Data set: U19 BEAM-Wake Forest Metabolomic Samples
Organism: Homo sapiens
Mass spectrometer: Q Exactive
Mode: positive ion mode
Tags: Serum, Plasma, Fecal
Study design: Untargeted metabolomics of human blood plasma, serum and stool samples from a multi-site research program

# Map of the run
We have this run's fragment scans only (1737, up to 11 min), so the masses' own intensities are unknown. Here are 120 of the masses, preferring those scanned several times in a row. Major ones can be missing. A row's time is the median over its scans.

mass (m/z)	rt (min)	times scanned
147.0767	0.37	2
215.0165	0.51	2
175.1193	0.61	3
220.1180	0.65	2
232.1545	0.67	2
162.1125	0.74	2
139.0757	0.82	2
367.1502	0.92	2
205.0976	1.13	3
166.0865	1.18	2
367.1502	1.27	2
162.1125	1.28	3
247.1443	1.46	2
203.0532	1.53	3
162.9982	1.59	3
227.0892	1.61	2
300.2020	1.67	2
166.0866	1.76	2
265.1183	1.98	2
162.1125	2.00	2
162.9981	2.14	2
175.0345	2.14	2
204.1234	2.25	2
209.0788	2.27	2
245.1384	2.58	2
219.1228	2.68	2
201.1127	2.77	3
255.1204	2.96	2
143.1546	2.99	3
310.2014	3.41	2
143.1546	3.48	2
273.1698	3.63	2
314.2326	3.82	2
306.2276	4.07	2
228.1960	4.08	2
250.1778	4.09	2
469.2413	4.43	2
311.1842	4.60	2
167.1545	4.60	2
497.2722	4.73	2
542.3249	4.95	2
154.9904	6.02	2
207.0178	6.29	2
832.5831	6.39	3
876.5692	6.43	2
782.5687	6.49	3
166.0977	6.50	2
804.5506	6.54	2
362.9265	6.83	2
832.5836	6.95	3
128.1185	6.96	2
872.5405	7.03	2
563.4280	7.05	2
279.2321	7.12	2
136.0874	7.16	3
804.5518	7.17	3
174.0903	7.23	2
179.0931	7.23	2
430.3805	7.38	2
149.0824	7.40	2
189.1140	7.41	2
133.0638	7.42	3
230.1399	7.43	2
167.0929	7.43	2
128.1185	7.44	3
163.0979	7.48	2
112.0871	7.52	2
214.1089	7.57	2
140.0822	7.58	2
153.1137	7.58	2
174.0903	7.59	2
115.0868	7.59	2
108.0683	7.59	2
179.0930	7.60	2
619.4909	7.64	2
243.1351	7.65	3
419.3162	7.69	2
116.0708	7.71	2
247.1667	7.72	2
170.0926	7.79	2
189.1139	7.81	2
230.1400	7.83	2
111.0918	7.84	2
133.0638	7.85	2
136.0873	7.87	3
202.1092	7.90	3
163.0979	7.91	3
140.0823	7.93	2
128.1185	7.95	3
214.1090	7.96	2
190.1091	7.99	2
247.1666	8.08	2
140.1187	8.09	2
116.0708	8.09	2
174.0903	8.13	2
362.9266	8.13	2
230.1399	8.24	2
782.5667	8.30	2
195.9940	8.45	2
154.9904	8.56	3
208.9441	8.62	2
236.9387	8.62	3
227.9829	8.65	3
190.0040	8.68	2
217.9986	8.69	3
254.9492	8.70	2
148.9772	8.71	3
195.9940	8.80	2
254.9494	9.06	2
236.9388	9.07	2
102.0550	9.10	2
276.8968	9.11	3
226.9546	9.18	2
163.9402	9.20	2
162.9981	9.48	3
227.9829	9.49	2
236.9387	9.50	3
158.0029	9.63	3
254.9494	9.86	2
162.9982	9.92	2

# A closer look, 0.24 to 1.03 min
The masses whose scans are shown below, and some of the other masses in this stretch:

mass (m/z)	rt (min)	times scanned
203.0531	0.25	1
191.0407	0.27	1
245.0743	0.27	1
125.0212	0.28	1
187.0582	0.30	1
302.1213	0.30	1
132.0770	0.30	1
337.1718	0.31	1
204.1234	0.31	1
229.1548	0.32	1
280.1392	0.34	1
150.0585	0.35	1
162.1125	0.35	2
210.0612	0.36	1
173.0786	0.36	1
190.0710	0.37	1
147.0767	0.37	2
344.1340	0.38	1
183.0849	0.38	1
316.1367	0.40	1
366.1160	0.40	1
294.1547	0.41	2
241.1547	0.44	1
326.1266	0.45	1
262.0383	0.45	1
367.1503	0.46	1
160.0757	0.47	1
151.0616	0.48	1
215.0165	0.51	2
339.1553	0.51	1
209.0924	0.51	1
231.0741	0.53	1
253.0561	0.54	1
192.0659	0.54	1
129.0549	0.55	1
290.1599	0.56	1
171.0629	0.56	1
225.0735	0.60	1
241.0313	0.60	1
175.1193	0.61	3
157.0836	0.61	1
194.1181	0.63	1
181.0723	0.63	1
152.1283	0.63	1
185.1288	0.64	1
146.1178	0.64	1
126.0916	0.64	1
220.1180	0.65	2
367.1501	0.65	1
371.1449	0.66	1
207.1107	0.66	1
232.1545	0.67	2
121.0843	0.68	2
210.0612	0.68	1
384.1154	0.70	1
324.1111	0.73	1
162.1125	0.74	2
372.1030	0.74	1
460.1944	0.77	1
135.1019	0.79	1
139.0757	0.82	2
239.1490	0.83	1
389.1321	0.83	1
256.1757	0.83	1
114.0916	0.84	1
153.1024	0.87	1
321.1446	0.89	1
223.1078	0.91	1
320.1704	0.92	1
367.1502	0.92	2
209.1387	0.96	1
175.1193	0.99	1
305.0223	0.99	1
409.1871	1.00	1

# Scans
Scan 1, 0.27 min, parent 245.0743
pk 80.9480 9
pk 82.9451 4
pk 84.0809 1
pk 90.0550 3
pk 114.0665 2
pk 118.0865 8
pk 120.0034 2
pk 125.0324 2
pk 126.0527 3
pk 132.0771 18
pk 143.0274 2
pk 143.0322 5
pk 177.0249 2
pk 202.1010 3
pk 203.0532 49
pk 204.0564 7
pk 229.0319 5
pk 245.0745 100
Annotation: Best ion formula, uncertain: C7H14N2NaO6+. Estimated probability 0.70.
Chance of each structure for C7H14N2O6 [M+Na]+: NC(=O)NC1OC(CO)C(O)C(O)C1O, p=33%; not listed, p=67%
Assigned peaks: m/z 90.0550 C3H8NO2+ loss of C4H6NNaO4; m/z 118.0865 C5H12NO2+ loss of C2H2NNaO4; m/z 126.0527 C4H9NNaO2+ loss of C3H5NO4; m/z 143.0322 C4H8NaO4+ loss of C3H6N2O2; m/z 203.0532 C6H12NaO6+ loss of CH2N2; m/z 245.0745 C7H14N2NaO6+ (precursor)

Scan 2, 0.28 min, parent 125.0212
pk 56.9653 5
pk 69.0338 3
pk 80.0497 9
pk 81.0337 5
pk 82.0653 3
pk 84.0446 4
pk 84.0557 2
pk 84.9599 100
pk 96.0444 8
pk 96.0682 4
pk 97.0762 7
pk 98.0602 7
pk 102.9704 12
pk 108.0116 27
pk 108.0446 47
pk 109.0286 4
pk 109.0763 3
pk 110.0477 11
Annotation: Formula: undetermined. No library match.

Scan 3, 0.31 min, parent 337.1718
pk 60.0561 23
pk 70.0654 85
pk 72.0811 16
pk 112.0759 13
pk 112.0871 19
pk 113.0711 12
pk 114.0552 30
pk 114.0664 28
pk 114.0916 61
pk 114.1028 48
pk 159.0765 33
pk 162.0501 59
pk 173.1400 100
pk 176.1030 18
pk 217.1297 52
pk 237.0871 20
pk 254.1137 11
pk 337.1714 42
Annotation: Best ion formula, uncertain: C12H25N4O7+. Estimated probability 0.66.
Assigned peaks: m/z 70.0654 C4H8N+; m/z 72.0811 C4H10N+; m/z 112.0759 C6H10NO+; m/z 112.0871 C5H10N3+; m/z 113.0711 C5H9N2O+; m/z 114.0552 C5H8NO2+; m/z 114.0664 C4H8N3O+; m/z 114.0916 C6H12NO+; m/z 114.1028 C5H12N3+; m/z 159.0765 C6H11N2O3+ loss of C6H14N2O4; m/z 173.1400 C7H17N4O+ loss of C5H8O6; m/z 176.1030 C6H14N3O3+ loss of C6H11NO4; m/z 217.1297 C8H17N4O3+ loss of C4H8O4; m/z 237.0871 C11H13N2O4+; m/z 254.1137 C11H16N3O4+; m/z 337.1714 C12H25N4O7+ (precursor)

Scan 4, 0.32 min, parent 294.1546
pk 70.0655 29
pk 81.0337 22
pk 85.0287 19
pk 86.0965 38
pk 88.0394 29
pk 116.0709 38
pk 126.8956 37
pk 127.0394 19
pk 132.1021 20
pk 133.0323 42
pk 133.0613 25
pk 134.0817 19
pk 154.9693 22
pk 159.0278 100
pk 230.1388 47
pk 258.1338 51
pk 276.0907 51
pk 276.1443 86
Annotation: Composition C12H24NO7+; not identified further. A better scan would help confirm this. Estimated probability 0.97.
Assigned peaks: m/z 70.0655 C4H8N+; m/z 81.0337 C5H5O+; m/z 85.0287 C4H5O2+; m/z 86.0965 C5H12N+; m/z 88.0394 C3H6NO2+; m/z 116.0709 C5H10NO2+ loss of C7H14O5; m/z 127.0394 C6H7O3+; m/z 132.1021 C6H14NO2+ loss of C6H10O5; m/z 134.0817 C5H12NO3+ loss of C7H12O4; m/z 230.1388 C11H20NO4+ loss of CH2O2 + H2O; m/z 258.1338 C12H20NO5+ loss of 2 H2O; m/z 276.1443 C12H22NO6+ loss of H2O

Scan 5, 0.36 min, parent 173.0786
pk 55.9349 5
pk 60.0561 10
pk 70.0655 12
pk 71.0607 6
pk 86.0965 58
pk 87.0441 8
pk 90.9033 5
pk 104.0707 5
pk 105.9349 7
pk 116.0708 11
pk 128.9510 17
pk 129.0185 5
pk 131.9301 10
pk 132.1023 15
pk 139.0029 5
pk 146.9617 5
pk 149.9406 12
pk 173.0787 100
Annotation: Small ions: 116.0708 C5H10NO2+, 104.0707 C4H10NO2+, 71.0607 C3H7N2+, 70.0655 C4H8N+. Formula: undetermined. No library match.

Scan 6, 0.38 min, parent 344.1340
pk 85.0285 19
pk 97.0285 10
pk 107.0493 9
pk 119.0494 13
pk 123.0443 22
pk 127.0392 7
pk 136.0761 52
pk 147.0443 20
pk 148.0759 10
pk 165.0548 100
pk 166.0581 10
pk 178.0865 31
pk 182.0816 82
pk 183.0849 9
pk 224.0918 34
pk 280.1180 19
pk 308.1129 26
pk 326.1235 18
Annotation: Likely formula C15H21NO8 ([M+H]+, ion C15H22NO8+). Estimated probability 0.99.
Chance of each structure for C15H21NO8 [M+H]+: O=C(O)C(Cc1ccc(O)cc1)NC1OC(CO)C(O)C(O)C1O, p=10%; N-Fructosyl tyrosine, O=C(O)C(Cc1ccc(O)cc1)NCC1(O)OC(CO)C(O)C1O, p=8%; N-(1-deoxy-fructopyranos-1-yl)-tyrosine betaine, O=C(O)C(Cc1ccc(O)cc1)NCC1(O)OCC(O)C(O)C1O, p=8%; O=C(O)C(Cc1ccc(O)cc1)NC1(CO)OC(CO)C(O)C1O, p=5%; O=CC(NC(Cc1ccc(O)cc1)C(=O)O)C(O)C(O)C(O)CO (in silico), p=3%; not listed, p=66%
Assigned peaks: m/z 85.0285 C4H5O2+; m/z 97.0285 C5H5O2+; m/z 107.0493 C7H7O+; m/z 119.0494 C8H7O+; m/z 123.0443 C7H7O2+; m/z 127.0392 C6H7O3+; m/z 136.0761 C8H10NO+; m/z 147.0443 C9H7O2+ loss of C6H15NO6; m/z 148.0759 C9H10NO+ loss of C6H12O7; m/z 165.0548 C9H9O3+ loss of C6H13NO5; m/z 178.0865 C10H12NO2+ loss of C5H10O6; m/z 182.0816 C9H12NO3+ loss of C6H10O5; m/z 224.0918 C11H14NO4+ loss of C4H8O4; m/z 280.1180 C14H18NO5+ loss of CH2O2 + H2O; m/z 308.1129 C15H18NO6+ loss of 2 H2O; m/z 326.1235 C15H20NO7+ loss of H2O

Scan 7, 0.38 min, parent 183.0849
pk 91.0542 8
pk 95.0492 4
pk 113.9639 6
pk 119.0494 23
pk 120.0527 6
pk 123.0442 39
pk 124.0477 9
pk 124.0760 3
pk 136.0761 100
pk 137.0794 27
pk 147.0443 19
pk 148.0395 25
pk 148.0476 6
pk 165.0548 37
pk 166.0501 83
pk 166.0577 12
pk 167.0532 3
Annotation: [M+H]+ of C9H11NO3, probably Tyrosine, NC(Cc1ccc(O)cc1)C(=O)O. Estimated probability 0.86. Likely class: Carboxylic acids and derivatives. What was isolated is the M+1 isotope of that ion.

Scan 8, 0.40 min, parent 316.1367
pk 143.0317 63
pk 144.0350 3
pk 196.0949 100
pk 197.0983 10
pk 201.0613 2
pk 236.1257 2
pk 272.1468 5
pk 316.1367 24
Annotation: Likely formula C12H23NO7 ([M+Na]+, ion C12H23NNaO7+). Estimated probability 0.99.
Chance of each structure for C12H23NO7 [M+Na]+: CCC(C)C(NC(C=O)C(O)C(O)C(O)CO)C(=O)O (in silico), p=13%; CC(C)CC(NC(C=O)C(O)C(O)C(O)CO)C(=O)O, p=13%; CC(C)CC(NC1OC(CO)C(O)C(O)C1O)C(=O)O, p=3%; not listed, p=71%
Assigned peaks: m/z 143.0317 C4H8NaO4+ loss of C8H15NO3; m/z 196.0949 C8H15NNaO3+ loss of C4H8O4; m/z 272.1468 C11H23NNaO5+ loss of CO2; m/z 316.1367 C12H23NNaO7+ (precursor)

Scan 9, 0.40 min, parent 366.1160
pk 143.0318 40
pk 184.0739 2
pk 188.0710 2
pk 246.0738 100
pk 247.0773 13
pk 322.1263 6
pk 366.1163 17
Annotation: Appears at about the same time as scan 6, and the two masses fit one molecule, C15H21NO8, as [M+H]+ there and [M+Na]+ here. That would make the ion C15H21NNaO8+.
Chance of each structure for C15H21NO8 [M+Na]+: O=CC(NC(Cc1ccc(O)cc1)C(=O)O)C(O)C(O)C(O)CO (in silico), p=9%; N-(1-deoxy-fructopyranos-1-yl)-tyrosine betaine, O=C(O)C(Cc1ccc(O)cc1)NCC1(O)OCC(O)C(O)C1O, p=7%; O=C(O)C(Cc1ccc(O)cc1)N=CC(O)C(O)C(O)C(O)CO (in silico), p=3%; not listed, p=81%
Assigned peaks: m/z 143.0318 C4H8NaO4+; m/z 246.0738 C11H13NNaO4+ loss of C4H8O4; m/z 322.1263 C14H21NNaO6+ loss of CO2; m/z 366.1163 C15H21NNaO8+ (precursor)

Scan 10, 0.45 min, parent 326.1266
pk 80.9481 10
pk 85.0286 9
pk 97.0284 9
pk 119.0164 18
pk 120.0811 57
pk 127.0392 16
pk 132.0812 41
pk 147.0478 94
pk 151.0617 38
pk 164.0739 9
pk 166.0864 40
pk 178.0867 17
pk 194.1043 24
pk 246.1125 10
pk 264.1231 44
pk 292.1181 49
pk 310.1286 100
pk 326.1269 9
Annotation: Likely formula C12H23NO7S ([M+H]+, ion C12H24NO7S+). A better scan would help confirm this. Estimated probability 0.78.
Assigned peaks: m/z 85.0286 C4H5O2+; m/z 97.0284 C5H5O2+; m/z 119.0164 C4H7O2S+; m/z 120.0811 C8H10N+; m/z 127.0392 C6H7O3+; m/z 132.0812 C9H10N+; m/z 147.0478 C6H11O2S+ loss of C6H13NO5; m/z 164.0739 C6H14NO2S+ loss of C6H10O5; m/z 166.0864 C9H12NO2+; m/z 178.0867 C10H12NO2+; m/z 326.1269 C12H24NO7S+ (precursor)

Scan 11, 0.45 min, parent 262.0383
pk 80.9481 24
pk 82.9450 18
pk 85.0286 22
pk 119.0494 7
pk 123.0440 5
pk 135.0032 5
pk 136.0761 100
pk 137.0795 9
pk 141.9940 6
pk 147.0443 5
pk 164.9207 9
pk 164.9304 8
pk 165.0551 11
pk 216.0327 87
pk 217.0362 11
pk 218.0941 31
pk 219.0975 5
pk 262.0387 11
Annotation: Tentatively tyrosine O-sulfate, NC(Cc1ccc(OS(=O)(=O)O)cc1)C(=O)O (C9H11NO6S, [M+H]+). Estimated probability 0.66.
Chance of each structure for C9H11NO6S [M+H]+: tyrosine O-sulfate, NC(Cc1ccc(OS(=O)(=O)O)cc1)C(=O)O, p=66%; N-sulfotyrosine, O=C(O)C(Cc1ccc(O)cc1)NS(=O)(=O)O, p=7%; not listed, p=27%
Assigned peaks: m/z 85.0286 C4H5O2+ loss of C5H7NO4S; m/z 119.0494 C8H7O+ loss of CH5NO5S; m/z 123.0440 C7H7O2+ loss of C2H5NO4S; m/z 136.0761 C8H10NO+ loss of CH2O5S; m/z 165.0551 C9H9O3+ loss of H3NO3S; m/z 216.0327 C8H10NO4S+ loss of CH2O2; m/z 262.0387 C9H12NO6S+ (precursor)

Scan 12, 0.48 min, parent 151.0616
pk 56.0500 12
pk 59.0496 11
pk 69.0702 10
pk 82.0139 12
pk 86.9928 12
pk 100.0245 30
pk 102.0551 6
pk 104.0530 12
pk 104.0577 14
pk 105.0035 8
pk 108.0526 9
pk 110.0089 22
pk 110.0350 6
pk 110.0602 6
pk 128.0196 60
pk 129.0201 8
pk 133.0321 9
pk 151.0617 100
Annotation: Best ion formula, uncertain: C6H7N4O+. This spectrum alone may not be enough to confirm it. Some main peaks are unassigned, so the spectrum may be mixed.

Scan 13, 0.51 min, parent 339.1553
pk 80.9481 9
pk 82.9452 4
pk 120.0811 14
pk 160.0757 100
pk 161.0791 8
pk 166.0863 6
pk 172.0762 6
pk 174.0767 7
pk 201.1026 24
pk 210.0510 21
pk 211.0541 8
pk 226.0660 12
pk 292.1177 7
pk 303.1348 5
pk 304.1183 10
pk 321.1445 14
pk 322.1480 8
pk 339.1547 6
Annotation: Likely formula C16H22N2O6 ([M+H]+, ion C16H23N2O6+). Estimated probability 0.80.
Chance of each structure for C16H22N2O6 [M+H]+: OCC1OC(NCCc2c[nH]c3ccc(O)cc23)C(O)C(O)C1O (in silico), p=9%; O=CC(NCCc1c[nH]c2ccc(O)cc12)C(O)C(O)C(O)CO (in silico), p=6%; Oc1ccc2[nH]cc(CCNCC3(O)OCC(O)C(O)C3O)c2c1, p=6%; OCC1OC(O)C(NCCc2c[nH]c3ccc(O)cc23)C(O)C1O (in silico), p=3%; not listed, p=76%
Assigned peaks: m/z 120.0811 C8H10N+; m/z 160.0757 C10H10NO+ loss of C6H13NO5; m/z 166.0863 C9H12NO2+ loss of C7H11NO4; m/z 172.0762 C11H10NO+ loss of C5H13NO5; m/z 174.0767 C7H12NO4+ loss of C9H11NO2; m/z 201.1026 C12H13N2O+ loss of C4H10O5; m/z 292.1177 C15H18NO5+ loss of CH5NO; m/z 303.1348 C16H19N2O4+ loss of 2 H2O; m/z 304.1183 C16H18NO5+ loss of H2O + NH3; m/z 321.1445 C16H21N2O5+ loss of H2O; m/z 339.1547 C16H23N2O6+ (precursor)

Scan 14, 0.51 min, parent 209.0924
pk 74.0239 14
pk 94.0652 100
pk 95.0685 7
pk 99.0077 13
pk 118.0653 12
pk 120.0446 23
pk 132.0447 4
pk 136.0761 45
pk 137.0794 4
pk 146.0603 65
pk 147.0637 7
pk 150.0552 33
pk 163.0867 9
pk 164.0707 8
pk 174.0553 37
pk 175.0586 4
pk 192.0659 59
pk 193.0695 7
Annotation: C10H12N2O3, seen as [M+H]+. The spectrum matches Kynurenine, C(=O)(O)C(N)CC(=O)c1ccccc1N (MSI level 2).
Assigned peaks: m/z 74.0239 C2H4NO2+ loss of C8H9NO; m/z 94.0652 C6H8N+ from *c1ccccc1N; m/z 99.0077 C4H3O3+ loss of C6H10N2; m/z 118.0653 C8H8N+ loss of C2H5NO3; m/z 120.0446 C7H6NO+ from *C(=O)c1ccccc1N; m/z 132.0447 C8H6NO+ loss of C2H7NO2; m/z 136.0761 C8H10NO+ from *CC(=O)c1ccccc1N; m/z 146.0603 C9H8NO+ loss of CH5NO2; m/z 150.0552 C8H8NO2+ loss of C2H5NO; m/z 163.0867 C9H11N2O+ loss of CH2O2; m/z 164.0707 C9H10NO2+ loss of CH3NO; m/z 174.0553 C10H8NO2+ loss of H2O + NH3; m/z 192.0659 C10H10NO3+ loss of NH3

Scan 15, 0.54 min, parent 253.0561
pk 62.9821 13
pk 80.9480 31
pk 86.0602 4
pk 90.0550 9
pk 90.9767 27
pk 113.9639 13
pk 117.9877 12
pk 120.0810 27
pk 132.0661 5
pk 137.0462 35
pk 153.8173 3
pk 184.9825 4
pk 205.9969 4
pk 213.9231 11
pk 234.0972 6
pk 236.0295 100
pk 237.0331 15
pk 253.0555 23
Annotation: Comes out with scan 14, and the two masses fit one molecule, C10H12N2O3, as [M+H]+ there and [M+2Na-H]+ here. Without that clue: Mass differences fit NH3 to 236.0295. Small ions: 137.0462 C5H5N4O+, 90.0550 C3H8NO2+. Formula: undetermined. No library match.

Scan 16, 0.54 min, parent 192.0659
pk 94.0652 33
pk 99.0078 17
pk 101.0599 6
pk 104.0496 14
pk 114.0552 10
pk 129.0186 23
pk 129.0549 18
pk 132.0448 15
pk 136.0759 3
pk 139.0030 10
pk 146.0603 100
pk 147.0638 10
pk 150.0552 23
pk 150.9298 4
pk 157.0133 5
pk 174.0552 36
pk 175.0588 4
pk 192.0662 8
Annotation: Comes out with scan 14, and together they fit one molecule, C10H12N2O3, as [M+H]+ there and [M+H-NH3]+ here. The ion is then C10H10NO3+.
Assigned peaks: m/z 94.0652 C6H8N+ loss of C4H2O3; m/z 99.0078 C4H3O3+ loss of C6H7N; m/z 104.0496 C7H6N+ loss of C3H4O3; m/z 132.0448 C8H6NO+ loss of C2H4O2; m/z 146.0603 C9H8NO+ loss of CH2O2; m/z 150.0552 C8H8NO2+ loss of C2H2O; m/z 174.0552 C10H8NO2+ loss of H2O; m/z 192.0662 C10H10NO3+ (precursor)

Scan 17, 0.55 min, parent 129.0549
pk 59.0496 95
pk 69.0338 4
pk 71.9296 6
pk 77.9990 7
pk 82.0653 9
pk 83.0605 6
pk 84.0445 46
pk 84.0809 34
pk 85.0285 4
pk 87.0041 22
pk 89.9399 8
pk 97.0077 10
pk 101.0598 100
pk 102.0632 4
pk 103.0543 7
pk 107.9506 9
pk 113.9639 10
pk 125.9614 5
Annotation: Mass differences fit CO to 101.0598. Small ions: 101.0598 C5H9O2+, 84.0445 C4H6NO+, 83.0605 C4H7N2+, 59.0496 C3H7O+. Formula: undetermined. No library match.

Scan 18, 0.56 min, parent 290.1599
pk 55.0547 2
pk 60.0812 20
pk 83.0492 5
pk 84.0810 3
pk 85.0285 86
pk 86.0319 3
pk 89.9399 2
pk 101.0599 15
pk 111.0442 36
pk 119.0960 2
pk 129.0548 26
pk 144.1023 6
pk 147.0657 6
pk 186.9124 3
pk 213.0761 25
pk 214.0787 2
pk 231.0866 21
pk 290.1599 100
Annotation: Lipid CAR 6:1;O2 (C13H23NO6, [M+H]+), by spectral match.
Assigned peaks: m/z 55.0547 C4H7+; m/z 60.0812 C3H10N+; m/z 83.0492 C5H7O+; m/z 85.0285 C4H5O2+; m/z 101.0599 C5H9O2+ loss of C8H15NO4; m/z 111.0442 C6H7O2+ loss of C7H17NO4; m/z 129.0548 C6H9O3+ loss of C7H15NO3; m/z 144.1023 C7H14NO2+ loss of C6H10O4; m/z 213.0761 C10H13O5+; m/z 231.0866 C10H15O6+ loss of C3H9N; m/z 290.1599 C13H24NO6+ (precursor)

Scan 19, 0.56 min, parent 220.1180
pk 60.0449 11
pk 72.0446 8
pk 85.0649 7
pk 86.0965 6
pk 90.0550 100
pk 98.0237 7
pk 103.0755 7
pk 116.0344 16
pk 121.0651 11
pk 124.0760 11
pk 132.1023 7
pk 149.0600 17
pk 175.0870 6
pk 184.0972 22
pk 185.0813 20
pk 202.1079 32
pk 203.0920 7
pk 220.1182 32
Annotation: Composition C9H18NO5+; not identified further. Estimated probability 1.00.
Assigned peaks: m/z 60.0449 C2H6NO+ loss of C7H12O4; m/z 72.0446 C3H6NO+ loss of C6H12O4; m/z 85.0649 C5H9O+ loss of C4H9NO4; m/z 86.0965 C5H12N+ loss of C4H6O5; m/z 90.0550 C3H8NO2+ loss of C6H10O3; m/z 98.0237 C4H4NO2+; m/z 103.0755 C5H11O2+ loss of C4H7NO3; m/z 116.0344 C4H6NO3+ loss of C5H12O2; m/z 121.0651 C8H9O+; m/z 124.0760 C7H10NO+; m/z 132.1023 C6H14NO2+ loss of C3H4O3; m/z 149.0600 C9H9O2+; m/z 184.0972 C9H14NO3+ loss of 2 H2O; m/z 185.0813 C9H13O4+ loss of H2O + NH3; m/z 202.1079 C9H16NO4+ loss of H2O; m/z 203.0920 C9H15O5+ loss of NH3; m/z 220.1182 C9H18NO5+ (precursor)

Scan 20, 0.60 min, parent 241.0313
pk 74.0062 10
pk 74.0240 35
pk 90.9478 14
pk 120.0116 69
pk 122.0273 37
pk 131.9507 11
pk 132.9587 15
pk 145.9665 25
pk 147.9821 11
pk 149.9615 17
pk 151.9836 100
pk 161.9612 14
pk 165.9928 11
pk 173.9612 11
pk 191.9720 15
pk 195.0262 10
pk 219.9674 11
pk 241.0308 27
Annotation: [M+H]+ of C6H12N2O4S2: Cystine, NC(CSSCC(N)C(=O)O)C(=O)O. Estimated probability 0.92. Likely class: Carboxylic acids and derivatives.
Chance of each structure for C6H12N2O4S2 [M+H]+: Cystine, NC(CSSCC(N)C(=O)O)C(=O)O, p=92%; not listed, p=8%
Assigned peaks: m/z 74.0062 C2H4NS+ loss of C4H9NO4S; m/z 74.0240 C2H4NO2+ loss of C4H9NO2S2; m/z 120.0116 C3H6NO2S+ loss of C3H7NO2S; m/z 122.0273 C3H8NO2S+ loss of C3H5NO2S; m/z 131.9507 C3O4S+•; m/z 132.9587 C3HO4S+; m/z 151.9836 C3H6NO2S2+ loss of C3H7NO2; m/z 195.0262 C5H11N2O2S2+ loss of CH2O2; m/z 241.0308 C6H13N2O4S2+ (precursor)

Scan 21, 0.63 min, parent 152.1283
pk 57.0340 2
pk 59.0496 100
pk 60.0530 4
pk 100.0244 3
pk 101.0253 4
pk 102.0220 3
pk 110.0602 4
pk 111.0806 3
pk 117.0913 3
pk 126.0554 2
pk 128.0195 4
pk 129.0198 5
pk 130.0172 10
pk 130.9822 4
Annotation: Likely formula C6H14O3 ([M+NH4]+, ion C6H18NO3+). Estimated probability 0.97.
Chance of each structure for C6H14O3 [M+NH4]+: poly(propylene glycol) macromolecule, CC(O)COC(C)CO, p=12%; 1,1'-oxydi-2-propanol, CC(O)COCC(C)O, p=7%; not listed, p=81%
Assigned peaks: m/z 59.0496 C3H7O+

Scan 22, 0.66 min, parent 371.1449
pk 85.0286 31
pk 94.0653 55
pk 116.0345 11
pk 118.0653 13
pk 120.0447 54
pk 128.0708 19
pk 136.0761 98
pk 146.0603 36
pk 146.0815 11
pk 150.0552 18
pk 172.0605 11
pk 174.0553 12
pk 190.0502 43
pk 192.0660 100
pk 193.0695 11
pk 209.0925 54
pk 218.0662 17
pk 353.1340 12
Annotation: Likely formula C16H22N2O8 ([M+H]+, ion C16H23N2O8+). Estimated probability 0.98.
Chance of each structure for C16H22N2O8 [M+H]+: NC(CC(=O)c1ccccc1NC1OC(CO)C(O)C(O)C1O)C(=O)O, p=19%; Nc1ccccc1C(=O)CC(NC1OC(CO)C(O)C(O)C1O)C(=O)O (in silico), p=9%; Nc1ccccc1C(=O)CC(NCC(=O)C(O)C(O)C(O)CO)C(=O)O (in silico), p=3%; not listed, p=69%
Assigned peaks: m/z 85.0286 C4H5O2+; m/z 94.0653 C6H8N+; m/z 116.0345 C4H6NO3+; m/z 118.0653 C8H8N+; m/z 120.0447 C7H6NO+; m/z 128.0708 C6H10NO2+; m/z 136.0761 C8H10NO+; m/z 146.0603 C9H8NO+; m/z 146.0815 C6H12NO3+; m/z 150.0552 C8H8NO2+; m/z 172.0605 C7H10NO4+ loss of C9H13NO4; m/z 174.0553 C10H8NO2+ loss of C6H15NO6; m/z 190.0502 C10H8NO3+ loss of C6H15NO5; m/z 192.0660 C10H10NO3+ loss of C6H13NO5; m/z 209.0925 C10H13N2O3+ loss of C6H10O5; m/z 218.0662 C8H12NO6+ loss of C8H11NO2; m/z 353.1340 C16H21N2O7+ loss of H2O

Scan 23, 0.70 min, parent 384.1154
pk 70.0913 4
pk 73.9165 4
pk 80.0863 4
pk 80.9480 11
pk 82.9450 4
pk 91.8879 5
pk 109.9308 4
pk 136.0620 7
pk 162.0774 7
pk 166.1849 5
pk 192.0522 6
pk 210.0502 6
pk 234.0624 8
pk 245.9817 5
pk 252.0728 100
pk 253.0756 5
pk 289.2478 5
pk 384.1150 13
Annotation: Tentatively S-N6-succinyladenosine, O=C(O)CC(Nc1ncnc2c1ncn2C1OC(CO)C(O)C1O)C(=O)O (C14H17N5O8, [M+H]+). A better scan would help confirm this. Estimated probability 0.61.
Chance of each structure for C14H17N5O8 [M+H]+: S-N6-succinyladenosine, O=C(O)CC(Nc1ncnc2c1ncn2C1OC(CO)C(O)C1O)C(=O)O, p=61%; not listed, p=39%
Assigned peaks: m/z 136.0620 C5H6N5+; m/z 162.0774 C7H8N5+; m/z 192.0522 C7H6N5O2+ loss of C7H12O6; m/z 234.0624 C9H8N5O3+ loss of C5H10O5; m/z 252.0728 C9H10N5O4+ loss of C5H8O4; m/z 384.1150 C14H18N5O8+ (precursor)

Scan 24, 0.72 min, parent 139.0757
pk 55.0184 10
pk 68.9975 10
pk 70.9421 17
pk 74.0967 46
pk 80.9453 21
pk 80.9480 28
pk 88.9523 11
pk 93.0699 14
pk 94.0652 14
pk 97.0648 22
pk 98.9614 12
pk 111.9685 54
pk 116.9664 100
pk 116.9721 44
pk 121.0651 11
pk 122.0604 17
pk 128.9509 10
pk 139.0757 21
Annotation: Best ion formula, uncertain: C8H11O2+. A better scan would help confirm this. Some main peaks are unassigned, so the spectrum may be mixed.

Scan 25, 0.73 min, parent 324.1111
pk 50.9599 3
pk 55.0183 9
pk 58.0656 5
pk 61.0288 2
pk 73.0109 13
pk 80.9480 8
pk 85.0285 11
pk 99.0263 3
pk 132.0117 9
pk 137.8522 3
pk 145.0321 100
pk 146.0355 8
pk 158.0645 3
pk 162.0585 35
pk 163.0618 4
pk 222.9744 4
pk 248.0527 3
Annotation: Likely formula C12H21NO7S ([M+H]+, ion C12H22NO7S+). Estimated probability 0.97.
Assigned peaks: m/z 55.0183 C3H3O+; m/z 58.0656 C3H8N+; m/z 73.0109 C3H5S+; m/z 85.0285 C4H5O2+; m/z 132.0117 C4H6NO2S+ loss of C8H16O5; m/z 145.0321 C6H9O2S+ loss of C6H13NO5; m/z 162.0585 C6H12NO2S+ loss of C6H10O5

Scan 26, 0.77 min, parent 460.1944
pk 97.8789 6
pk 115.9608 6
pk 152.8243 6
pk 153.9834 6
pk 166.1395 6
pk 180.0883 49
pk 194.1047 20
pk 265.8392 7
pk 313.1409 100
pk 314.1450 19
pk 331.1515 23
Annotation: [M+H]+ of C20H25N7O6: 5-methyltetrahydrofolic acid, CN1c2c(nc(N)[nH]c2=O)NCC1CNc1ccc(C(=O)NC(CCC(=O)O)C(=O)O)cc1. Estimated probability 0.92.
Chance of each structure for C20H25N7O6 [M+H]+: 5-methyltetrahydrofolic acid, CN1c2c(nc(N)[nH]c2=O)NCC1CNc1ccc(C(=O)NC(CCC(=O)O)C(=O)O)cc1, p=92%; not listed, p=8%
Assigned peaks: m/z 180.0883 C7H10N5O+ from *C1CNc2nc(N)[nH]c(=O)c2N1C; m/z 194.1047 C8H12N5O+ from *CC1CNc2nc(N)[nH]c(=O)c2N1C; m/z 331.1515 C15H19N6O3+ loss of C5H7NO3

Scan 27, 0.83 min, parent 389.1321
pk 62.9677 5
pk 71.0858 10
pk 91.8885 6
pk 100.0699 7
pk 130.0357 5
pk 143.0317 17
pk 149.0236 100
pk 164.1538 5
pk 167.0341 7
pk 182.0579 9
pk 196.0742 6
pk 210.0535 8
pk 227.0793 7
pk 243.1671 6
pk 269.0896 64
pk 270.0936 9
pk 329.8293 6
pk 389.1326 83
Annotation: Likely formula C17H22N2O7 ([M+Na]+, ion C17H22N2NaO7+). Estimated probability 0.96.
Chance of each structure for C17H22N2O7 [M+Na]+: O=CC(NC(Cc1c[nH]c2ccccc12)C(=O)O)C(O)C(O)C(O)CO (in silico), p=17%; Tryptophan 2-C-mannoside, NC(Cc1c(C2OC(CO)C(O)C(O)C2O)[nH]c2ccccc12)C(=O)O, p=8%; O=C(O)C1Cc2c([nH]c3ccccc23)C(C(O)C(O)C(O)C(O)CO)N1, p=4%; not listed, p=71%
Assigned peaks: m/z 71.0858 C5H11+; m/z 143.0317 C4H8NaO4+; m/z 149.0236 C8H5O3+; m/z 167.0341 C8H7O4+; m/z 182.0579 C10H9NNaO+; m/z 196.0742 C11H11NNaO+ loss of C6H11NO6; m/z 210.0535 C11H9NNaO2+ loss of C6H13NO5; m/z 227.0793 C11H12N2NaO2+ loss of C6H10O5; m/z 269.0896 C13H14N2NaO3+ loss of C4H8O4; m/z 389.1326 C17H22N2NaO7+ (precursor)

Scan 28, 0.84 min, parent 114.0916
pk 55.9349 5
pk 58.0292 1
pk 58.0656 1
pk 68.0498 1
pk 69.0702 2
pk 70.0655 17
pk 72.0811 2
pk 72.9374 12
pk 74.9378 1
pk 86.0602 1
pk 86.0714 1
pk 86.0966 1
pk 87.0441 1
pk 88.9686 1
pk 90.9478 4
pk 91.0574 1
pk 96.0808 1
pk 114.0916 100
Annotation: Composition C6H12NO+; not identified further. Estimated probability 1.00.
Chance of each structure for C6H13NO2 [M+H-H2O]+: Aminocaproic acid, NCCCCCC(=O)O, p=13%; 5-amino-3-methylpentanoic acid, CC(CCN)CC(=O)O, p=4%; not listed, p=83%
Assigned peaks: m/z 58.0292 C2H4NO+ loss of C4H8; m/z 58.0656 C3H8N+ loss of C3H4O; m/z 68.0498 C4H6N+ loss of C2H6O; m/z 69.0702 C5H9+ loss of CH3NO; m/z 70.0655 C4H8N+ loss of C2H4O; m/z 72.0811 C4H10N+ loss of C2H2O; m/z 86.0602 C4H8NO+ loss of C2H4; m/z 86.0966 C5H12N+ loss of CO; m/z 96.0808 C6H10N+ loss of H2O; m/z 114.0916 C6H12NO+ (precursor)

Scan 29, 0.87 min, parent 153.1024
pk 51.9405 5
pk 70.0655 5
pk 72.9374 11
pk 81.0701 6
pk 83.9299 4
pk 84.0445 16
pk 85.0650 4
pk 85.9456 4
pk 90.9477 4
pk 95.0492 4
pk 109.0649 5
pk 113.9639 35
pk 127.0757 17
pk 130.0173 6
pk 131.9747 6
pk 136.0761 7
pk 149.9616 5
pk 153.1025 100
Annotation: Best ion formula, uncertain: C8H13N2O+.

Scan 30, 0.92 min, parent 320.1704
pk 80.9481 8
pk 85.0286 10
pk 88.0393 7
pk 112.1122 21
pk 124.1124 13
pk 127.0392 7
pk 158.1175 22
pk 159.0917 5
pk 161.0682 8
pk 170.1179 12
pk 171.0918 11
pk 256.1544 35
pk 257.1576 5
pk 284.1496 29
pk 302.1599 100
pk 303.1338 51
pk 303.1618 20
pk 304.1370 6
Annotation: Likely formula C14H25NO7 ([M+H]+, ion C14H26NO7+). Estimated probability 0.76.
Assigned peaks: m/z 85.0286 C4H5O2+; m/z 88.0393 C3H6NO2+; m/z 112.1122 C7H14N+; m/z 124.1124 C8H14N+ loss of C6H12O7; m/z 127.0392 C6H7O3+ loss of C8H19NO4; m/z 158.1175 C8H16NO2+ loss of C6H10O5; m/z 170.1179 C9H16NO2+ loss of C5H10O5; m/z 256.1544 C13H22NO4+ loss of CH2O2 + H2O; m/z 284.1496 C14H22NO5+ loss of 2 H2O; m/z 302.1599 C14H24NO6+ loss of H2O

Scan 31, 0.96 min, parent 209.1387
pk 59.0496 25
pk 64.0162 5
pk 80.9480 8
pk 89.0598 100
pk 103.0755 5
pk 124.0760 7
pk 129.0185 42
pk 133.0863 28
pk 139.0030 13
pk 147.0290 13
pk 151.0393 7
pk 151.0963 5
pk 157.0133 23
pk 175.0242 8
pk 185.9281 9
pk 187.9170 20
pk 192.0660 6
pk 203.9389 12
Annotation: Likely formula C9H20O5 ([M+H]+, ion C9H21O5+). Estimated probability 0.97.
Chance of each structure for C9H20O5 [M+H]+: COCCOCCOCCOCCO, p=47%; 3-[2-[2-(2-hydroxyethoxy)ethoxy]ethoxy]propan-1-ol, OCCCOCCOCCOCCO (in silico), p=9%; not listed, p=44%
Assigned peaks: m/z 59.0496 C3H7O+ loss of C6H14O4; m/z 89.0598 C4H9O2+ loss of C5H12O3; m/z 103.0755 C5H11O2+ loss of C4H10O3; m/z 133.0863 C6H13O3+ loss of C3H8O2; m/z 151.0963 C6H15O4+ loss of C3H6O

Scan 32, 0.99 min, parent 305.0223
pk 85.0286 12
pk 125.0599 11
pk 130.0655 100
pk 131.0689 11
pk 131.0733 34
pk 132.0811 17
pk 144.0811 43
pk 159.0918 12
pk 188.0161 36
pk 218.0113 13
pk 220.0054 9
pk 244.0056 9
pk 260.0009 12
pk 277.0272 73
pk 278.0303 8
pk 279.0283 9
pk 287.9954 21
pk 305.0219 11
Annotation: Probably not a sample metabolite as such: iron adduct ion, FeC12H13N2O4+. Estimated probability 0.71.

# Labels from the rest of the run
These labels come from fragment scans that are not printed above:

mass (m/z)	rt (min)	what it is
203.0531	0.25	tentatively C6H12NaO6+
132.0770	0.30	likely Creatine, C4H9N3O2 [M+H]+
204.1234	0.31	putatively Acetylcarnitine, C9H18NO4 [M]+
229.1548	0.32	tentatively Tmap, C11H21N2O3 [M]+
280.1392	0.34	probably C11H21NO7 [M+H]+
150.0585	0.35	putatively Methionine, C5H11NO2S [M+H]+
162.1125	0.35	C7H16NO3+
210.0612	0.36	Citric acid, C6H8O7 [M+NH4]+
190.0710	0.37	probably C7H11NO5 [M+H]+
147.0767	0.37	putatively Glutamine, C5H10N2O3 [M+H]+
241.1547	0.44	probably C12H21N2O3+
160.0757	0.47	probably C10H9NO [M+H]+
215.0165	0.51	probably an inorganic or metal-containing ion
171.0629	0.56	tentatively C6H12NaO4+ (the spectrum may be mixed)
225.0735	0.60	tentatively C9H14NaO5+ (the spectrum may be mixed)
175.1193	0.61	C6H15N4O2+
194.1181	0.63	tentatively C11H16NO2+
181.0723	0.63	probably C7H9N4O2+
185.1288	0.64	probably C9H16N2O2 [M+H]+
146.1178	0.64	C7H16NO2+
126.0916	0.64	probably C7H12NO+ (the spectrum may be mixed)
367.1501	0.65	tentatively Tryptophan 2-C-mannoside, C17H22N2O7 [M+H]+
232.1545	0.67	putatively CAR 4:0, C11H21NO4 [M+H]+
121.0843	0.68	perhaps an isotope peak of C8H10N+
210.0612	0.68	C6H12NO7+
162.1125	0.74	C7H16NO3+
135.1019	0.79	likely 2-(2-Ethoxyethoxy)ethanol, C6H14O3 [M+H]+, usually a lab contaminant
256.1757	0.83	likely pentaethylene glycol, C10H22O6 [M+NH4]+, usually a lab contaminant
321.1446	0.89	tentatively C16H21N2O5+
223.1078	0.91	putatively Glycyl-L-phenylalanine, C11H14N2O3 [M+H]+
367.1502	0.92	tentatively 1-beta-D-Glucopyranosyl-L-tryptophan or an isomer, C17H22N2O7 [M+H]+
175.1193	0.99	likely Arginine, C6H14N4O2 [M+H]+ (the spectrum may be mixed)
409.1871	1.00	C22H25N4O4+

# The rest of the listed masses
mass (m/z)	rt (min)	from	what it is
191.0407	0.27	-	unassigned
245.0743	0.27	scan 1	tentatively C7H14N2NaO6+
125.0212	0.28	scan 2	unassigned
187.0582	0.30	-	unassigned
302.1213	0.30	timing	probably [M+Na]+ of the molecule that gives 280.1392 (C11H21NO7)
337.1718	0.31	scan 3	tentatively C12H25N4O7+
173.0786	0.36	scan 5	unassigned
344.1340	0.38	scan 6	probably C15H21NO8 [M+H]+
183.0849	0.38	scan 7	perhaps an isotope peak of C9H12NO3+
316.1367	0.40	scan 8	probably C12H23NO7 [M+Na]+
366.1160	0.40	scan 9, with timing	probably [M+Na]+ of the molecule that gives 344.1340 (C15H21NO8)
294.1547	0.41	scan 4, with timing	probably [M+H]+ of the molecule that gives 316.1367 (C12H23NO7)
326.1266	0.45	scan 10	probably C12H23NO7S [M+H]+
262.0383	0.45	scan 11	tentatively tyrosine O-sulfate, C9H11NO6S [M+H]+
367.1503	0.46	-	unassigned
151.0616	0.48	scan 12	tentatively C6H7N4O+ (the spectrum may be mixed)
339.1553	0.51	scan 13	probably C16H22N2O6 [M+H]+
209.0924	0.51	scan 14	putatively Kynurenine, C10H12N2O3 [M+H]+
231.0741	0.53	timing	probably [M+Na]+ of the molecule that gives 209.0924 (putatively Kynurenine)
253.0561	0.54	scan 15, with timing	probably [M+2Na-H]+ of the molecule that gives 209.0924 (putatively Kynurenine)
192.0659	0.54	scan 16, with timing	probably [M+H-NH3]+ of the molecule that gives 209.0924 (putatively Kynurenine)
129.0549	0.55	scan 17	unassigned
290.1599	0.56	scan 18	putatively CAR 6:1;O2, C13H23NO6 [M+H]+
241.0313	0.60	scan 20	Cystine, C6H12N2O4S2 [M+H]+
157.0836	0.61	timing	probably [M+Na]+ of the molecule that gives 152.1283 (C6H14O3)
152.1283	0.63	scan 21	probably C6H14O3 [M+NH4]+
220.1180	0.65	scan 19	C9H18NO5+
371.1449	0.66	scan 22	probably C16H22N2O8 [M+H]+
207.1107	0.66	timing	probably [M+Na]+ of the molecule that gives 185.1288 (C9H16N2O2)
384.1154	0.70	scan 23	tentatively S-N6-succinyladenosine, C14H17N5O8 [M+H]+
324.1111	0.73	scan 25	probably C12H21NO7S [M+H]+
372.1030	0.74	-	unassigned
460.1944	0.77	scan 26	5-methyltetrahydrofolic acid, C20H25N7O6 [M+H]+
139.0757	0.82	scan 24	tentatively C8H11O2+ (the spectrum may be mixed)
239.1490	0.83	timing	probably [M+H]+ of the molecule that gives 256.1757 (likely pentaethylene glycol), usually a lab contaminant
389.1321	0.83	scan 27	probably C17H22N2O7 [M+Na]+
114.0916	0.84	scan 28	C6H12NO+
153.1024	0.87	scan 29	tentatively C8H13N2O+
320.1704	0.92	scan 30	probably C14H25NO7 [M+H]+
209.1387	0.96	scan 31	probably C9H20O5 [M+H]+
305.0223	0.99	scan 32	probably an iron adduct ion

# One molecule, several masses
- At 0.34 min, 2 masses probably come from one molecule, C11H21NO7: 280.1392 [M+H]+ and 302.1213 [M+Na]+.
- At 0.38 min, 2 masses probably come from one molecule, C15H21NO8: 344.1340 [M+H]+ and 366.1160 [M+Na]+.
- At 0.40 min, 2 masses probably come from one molecule, C12H23NO7: 316.1367 [M+Na]+ and 294.1547 [M+H]+.
- At 0.51 min, 4 masses probably come from one molecule, putatively Kynurenine (C10H12N2O3): 209.0924 [M+H]+, 231.0741 [M+Na]+, 253.0561 [M+2Na-H]+ and 192.0659 [M+H-NH3]+.
- At 0.63 min, 2 masses probably come from one molecule, C6H14O3: 152.1283 [M+NH4]+ and 157.0836 [M+Na]+.
- At 0.64 min, 2 masses probably come from one molecule, C9H16N2O2: 185.1288 [M+H]+ and 207.1107 [M+Na]+.
- At 0.83 min, 2 masses probably come from one molecule, likely pentaethylene glycol (C10H22O6), usually a lab contaminant: 256.1757 [M+NH4]+ and 239.1490 [M+H]+.